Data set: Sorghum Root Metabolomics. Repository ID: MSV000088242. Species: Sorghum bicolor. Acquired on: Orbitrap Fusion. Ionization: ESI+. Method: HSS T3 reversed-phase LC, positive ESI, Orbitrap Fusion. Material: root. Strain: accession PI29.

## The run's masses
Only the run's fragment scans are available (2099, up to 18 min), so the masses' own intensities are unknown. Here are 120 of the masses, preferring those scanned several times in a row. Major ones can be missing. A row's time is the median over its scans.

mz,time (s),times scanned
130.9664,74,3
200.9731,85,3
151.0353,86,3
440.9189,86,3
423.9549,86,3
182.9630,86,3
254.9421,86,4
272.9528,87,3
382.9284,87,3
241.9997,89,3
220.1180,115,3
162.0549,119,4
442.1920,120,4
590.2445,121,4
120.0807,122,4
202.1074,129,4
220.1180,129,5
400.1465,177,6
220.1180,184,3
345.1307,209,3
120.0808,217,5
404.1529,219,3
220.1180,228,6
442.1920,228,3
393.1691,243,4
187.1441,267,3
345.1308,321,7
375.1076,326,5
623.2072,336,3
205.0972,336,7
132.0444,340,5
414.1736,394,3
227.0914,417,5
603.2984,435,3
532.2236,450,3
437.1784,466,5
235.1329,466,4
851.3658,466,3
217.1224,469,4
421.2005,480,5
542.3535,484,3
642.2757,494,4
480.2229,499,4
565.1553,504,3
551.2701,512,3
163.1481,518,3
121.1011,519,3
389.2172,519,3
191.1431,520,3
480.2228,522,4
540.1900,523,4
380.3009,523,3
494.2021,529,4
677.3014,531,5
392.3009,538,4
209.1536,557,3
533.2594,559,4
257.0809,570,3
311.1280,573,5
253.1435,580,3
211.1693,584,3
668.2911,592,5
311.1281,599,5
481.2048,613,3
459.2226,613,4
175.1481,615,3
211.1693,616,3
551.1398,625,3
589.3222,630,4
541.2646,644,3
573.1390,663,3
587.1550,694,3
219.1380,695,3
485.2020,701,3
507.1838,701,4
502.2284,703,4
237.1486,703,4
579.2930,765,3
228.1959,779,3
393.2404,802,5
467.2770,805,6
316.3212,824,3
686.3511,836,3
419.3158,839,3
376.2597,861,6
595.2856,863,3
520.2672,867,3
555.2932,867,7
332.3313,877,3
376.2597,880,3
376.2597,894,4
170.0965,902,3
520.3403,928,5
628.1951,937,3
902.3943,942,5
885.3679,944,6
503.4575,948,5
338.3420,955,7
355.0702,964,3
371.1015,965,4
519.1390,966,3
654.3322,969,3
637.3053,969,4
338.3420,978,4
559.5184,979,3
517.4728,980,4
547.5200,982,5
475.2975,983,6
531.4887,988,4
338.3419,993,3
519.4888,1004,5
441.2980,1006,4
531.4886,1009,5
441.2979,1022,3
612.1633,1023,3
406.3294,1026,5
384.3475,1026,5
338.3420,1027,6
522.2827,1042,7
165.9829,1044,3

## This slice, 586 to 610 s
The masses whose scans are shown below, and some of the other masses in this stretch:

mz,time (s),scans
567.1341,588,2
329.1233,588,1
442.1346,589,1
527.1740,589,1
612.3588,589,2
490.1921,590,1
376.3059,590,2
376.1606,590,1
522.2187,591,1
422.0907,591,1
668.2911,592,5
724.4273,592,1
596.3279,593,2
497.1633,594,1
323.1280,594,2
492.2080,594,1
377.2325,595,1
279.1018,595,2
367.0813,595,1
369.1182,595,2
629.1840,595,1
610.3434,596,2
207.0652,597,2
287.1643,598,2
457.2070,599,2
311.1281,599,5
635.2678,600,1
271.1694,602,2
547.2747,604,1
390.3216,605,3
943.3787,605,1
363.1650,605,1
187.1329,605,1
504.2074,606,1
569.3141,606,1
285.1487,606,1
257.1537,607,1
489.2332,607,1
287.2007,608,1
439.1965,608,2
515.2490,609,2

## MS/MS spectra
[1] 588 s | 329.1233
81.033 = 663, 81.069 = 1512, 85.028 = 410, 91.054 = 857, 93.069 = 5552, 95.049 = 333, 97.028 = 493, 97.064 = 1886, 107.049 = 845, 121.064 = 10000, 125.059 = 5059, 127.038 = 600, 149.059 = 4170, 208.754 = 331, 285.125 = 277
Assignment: Ion formula C15H21O8+; adduct and structure open. Confidence 1.00. Likely class: Prenol lipids.
Candidates for C15H22O9 [M+H-H2O]+, with the chance of each:
  0.49 aucubin, OCC1=CC(O)C2C=COC(OC3OC(CO)C(O)C(O)C3O)C12
  0.51 none of these

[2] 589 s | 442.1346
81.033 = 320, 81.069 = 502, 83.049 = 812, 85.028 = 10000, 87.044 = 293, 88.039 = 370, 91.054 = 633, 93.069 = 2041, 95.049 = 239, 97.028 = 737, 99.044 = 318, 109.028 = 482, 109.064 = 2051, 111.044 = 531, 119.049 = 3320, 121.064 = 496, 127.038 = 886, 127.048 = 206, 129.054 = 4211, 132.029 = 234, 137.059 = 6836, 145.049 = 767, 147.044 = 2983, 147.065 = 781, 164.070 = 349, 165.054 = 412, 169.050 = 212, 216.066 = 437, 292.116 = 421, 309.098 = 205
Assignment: Formula only (level 4): C19H20O11, [M+NH4]+.

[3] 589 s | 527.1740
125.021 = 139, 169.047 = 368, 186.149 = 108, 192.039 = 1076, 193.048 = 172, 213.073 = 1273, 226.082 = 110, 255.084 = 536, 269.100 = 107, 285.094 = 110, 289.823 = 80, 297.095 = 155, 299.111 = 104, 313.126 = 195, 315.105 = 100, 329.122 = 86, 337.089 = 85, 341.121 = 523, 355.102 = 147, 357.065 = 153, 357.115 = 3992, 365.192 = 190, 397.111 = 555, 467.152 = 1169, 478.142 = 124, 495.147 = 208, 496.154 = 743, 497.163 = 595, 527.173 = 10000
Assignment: Mass differences fit C2H4O2 to 467.152. C22H32NaO13+; most likely C22H32O13 as [M+Na]+. No structure assigned. Confidence 0.98.

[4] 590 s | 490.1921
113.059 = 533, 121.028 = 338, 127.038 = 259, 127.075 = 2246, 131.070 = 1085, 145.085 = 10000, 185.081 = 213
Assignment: C21H32NO12+; most likely C21H28O12 as [M+NH4]+. No structure assigned. Confidence 0.89.

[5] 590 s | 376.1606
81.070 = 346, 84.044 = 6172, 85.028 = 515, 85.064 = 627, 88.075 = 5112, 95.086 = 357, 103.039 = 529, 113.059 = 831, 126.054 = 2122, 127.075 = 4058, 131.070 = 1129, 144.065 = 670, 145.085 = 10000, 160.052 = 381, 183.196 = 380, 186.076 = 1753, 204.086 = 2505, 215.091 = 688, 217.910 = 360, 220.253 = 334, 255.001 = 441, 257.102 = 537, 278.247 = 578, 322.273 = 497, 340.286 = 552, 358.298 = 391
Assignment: Best ion formula, uncertain: C16H26NO9+. Confidence 0.63.

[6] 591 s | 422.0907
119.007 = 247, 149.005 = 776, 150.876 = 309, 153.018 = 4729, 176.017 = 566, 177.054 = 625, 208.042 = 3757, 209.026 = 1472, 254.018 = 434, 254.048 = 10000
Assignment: Best ion formula, uncertain: C19H20NO8S+. Confidence 0.53.

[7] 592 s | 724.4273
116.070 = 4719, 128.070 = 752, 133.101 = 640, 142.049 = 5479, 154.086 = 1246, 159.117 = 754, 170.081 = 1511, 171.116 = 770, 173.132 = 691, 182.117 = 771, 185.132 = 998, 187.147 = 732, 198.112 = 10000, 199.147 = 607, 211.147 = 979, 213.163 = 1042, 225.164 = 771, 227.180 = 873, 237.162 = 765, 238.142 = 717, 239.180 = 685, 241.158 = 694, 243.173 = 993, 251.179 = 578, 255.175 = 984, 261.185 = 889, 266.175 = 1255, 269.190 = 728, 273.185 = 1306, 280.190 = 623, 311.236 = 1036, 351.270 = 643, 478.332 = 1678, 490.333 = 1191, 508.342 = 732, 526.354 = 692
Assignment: Small ions: 171.116 C13H15+, 170.081 C8H12NO3+, 154.086 C8H12NO2+, 142.049 C6H8NO3+, 116.070 C5H10NO2+.

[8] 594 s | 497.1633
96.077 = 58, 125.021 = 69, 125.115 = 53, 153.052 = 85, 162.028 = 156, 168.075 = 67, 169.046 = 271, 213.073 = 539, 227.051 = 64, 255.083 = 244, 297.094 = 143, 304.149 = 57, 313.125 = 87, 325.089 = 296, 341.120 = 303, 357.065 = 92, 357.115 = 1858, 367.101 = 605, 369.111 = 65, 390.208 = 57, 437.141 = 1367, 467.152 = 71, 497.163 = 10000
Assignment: Mass differences fit C2H4O2 to 437.141. C21H30NaO12+; most likely C21H30O12 as [M+Na]+. No structure assigned. Confidence 0.98.

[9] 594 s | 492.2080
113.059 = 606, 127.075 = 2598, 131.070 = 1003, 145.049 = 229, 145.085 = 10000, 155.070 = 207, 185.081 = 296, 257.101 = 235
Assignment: Comes out with scan 8, and together they fit one molecule, C21H30O12, as [M+Na]+ there and [M+NH4]+ here. That would make the ion C21H34NO12+.

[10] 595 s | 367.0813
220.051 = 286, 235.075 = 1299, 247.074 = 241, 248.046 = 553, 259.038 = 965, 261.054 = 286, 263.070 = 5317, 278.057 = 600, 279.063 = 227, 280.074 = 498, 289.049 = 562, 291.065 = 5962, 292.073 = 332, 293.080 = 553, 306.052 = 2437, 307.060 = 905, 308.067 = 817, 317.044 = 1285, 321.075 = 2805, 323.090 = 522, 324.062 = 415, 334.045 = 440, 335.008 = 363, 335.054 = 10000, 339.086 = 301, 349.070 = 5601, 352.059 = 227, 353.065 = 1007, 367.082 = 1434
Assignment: C20H15O7+; most likely C20H14O7 as [M+H]+. No structure assigned. Confidence 0.90.

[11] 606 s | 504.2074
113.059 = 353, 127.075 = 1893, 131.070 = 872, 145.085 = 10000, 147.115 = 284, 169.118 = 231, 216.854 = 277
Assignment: Small ions: 145.085 C7H13O3+, 131.070 C6H11O3+, 127.075 C7H11O2+. Ranked ion formulas (unconfirmed): C22H34NO12+ 0.84. If right, neutral C22H30O12, [M+NH4]+.

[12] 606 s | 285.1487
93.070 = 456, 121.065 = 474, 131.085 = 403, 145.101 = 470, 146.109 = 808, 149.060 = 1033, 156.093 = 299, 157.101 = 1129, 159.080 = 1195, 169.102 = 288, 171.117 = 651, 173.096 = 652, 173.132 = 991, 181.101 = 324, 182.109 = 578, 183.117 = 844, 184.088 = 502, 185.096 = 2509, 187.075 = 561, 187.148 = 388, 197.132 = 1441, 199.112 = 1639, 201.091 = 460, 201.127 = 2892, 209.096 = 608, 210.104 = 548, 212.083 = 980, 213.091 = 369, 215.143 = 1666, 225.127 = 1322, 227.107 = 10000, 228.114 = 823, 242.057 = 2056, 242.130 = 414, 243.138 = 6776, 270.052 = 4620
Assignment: Ion formula C18H21O3+; adduct and structure open. Confidence 0.98.

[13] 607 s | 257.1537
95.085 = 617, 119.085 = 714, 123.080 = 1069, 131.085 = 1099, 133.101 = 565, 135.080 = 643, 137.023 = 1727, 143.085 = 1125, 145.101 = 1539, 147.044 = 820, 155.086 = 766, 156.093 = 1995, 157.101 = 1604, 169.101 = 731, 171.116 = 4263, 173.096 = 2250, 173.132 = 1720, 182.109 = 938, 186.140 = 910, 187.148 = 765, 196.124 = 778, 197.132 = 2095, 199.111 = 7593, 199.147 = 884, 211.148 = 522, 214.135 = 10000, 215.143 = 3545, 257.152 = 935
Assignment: Ion formula C17H21O2+; adduct and structure open. Confidence 0.99.

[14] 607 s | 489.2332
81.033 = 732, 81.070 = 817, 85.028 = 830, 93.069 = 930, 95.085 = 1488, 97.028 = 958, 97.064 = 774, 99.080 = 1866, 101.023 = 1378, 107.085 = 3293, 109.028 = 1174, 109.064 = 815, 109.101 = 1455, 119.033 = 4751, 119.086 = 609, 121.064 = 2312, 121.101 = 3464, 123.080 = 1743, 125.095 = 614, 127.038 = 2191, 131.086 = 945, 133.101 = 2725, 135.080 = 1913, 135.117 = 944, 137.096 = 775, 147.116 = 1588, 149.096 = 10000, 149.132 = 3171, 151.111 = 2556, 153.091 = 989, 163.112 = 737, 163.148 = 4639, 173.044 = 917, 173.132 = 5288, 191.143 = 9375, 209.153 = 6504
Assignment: Ion formula C23H37O11+; adduct and structure open. Confidence 0.99.

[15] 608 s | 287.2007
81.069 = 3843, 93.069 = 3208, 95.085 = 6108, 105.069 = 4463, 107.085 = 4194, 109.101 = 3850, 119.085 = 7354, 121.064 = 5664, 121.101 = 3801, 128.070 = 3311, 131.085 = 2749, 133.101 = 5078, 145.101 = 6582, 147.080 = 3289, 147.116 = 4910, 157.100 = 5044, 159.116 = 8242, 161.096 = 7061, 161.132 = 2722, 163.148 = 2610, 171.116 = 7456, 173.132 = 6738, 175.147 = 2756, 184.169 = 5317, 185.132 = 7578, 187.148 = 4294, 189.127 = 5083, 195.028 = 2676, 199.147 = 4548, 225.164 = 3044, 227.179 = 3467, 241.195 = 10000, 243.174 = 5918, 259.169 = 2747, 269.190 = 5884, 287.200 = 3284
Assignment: Ion formula C19H27O2+; adduct and structure open. Confidence 1.00.

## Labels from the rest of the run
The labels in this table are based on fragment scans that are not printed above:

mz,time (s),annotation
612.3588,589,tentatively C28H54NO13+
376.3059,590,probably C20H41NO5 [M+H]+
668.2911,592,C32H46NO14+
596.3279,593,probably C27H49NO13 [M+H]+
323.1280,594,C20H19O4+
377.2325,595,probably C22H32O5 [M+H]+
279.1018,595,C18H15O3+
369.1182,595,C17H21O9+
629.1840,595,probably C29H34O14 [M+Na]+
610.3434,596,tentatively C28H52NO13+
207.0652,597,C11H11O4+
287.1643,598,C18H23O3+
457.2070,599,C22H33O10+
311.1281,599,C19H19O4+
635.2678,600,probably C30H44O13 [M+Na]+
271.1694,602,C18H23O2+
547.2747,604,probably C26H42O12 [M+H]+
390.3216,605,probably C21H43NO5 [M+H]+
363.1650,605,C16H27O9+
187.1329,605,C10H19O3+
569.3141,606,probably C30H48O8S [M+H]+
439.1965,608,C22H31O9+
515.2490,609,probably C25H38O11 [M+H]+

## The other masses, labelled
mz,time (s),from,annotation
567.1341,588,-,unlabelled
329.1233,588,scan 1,C15H21O8+
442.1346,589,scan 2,probably C19H20O11 [M+NH4]+
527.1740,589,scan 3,probably C22H32O13 [M+Na]+
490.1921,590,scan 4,probably C21H28O12 [M+NH4]+
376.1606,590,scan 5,tentatively C16H26NO9+
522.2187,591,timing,probably [M+NH4]+ of the molecule that gives 527.1740 (C22H32O13)
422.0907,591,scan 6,tentatively C19H20NO8S+
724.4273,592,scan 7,unlabelled
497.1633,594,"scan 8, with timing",probably [M+Na]+ of the molecule that gives 492.2080 (C21H30O12)
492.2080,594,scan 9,probably C21H30O12 [M+NH4]+
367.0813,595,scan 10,probably C20H14O7 [M+H]+
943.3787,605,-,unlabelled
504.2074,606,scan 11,unlabelled
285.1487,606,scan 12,C18H21O3+
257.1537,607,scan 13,C17H21O2+
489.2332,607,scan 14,C23H37O11+
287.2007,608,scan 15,C19H27O2+

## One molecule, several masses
- At 589 s, 2 masses probably come from one molecule, C22H32O13: 527.1740 [M+Na]+ and 522.2187 [M+NH4]+.
- At 594 s, 2 masses probably come from one molecule, C21H30O12: 492.2080 [M+NH4]+ and 497.1633 [M+Na]+.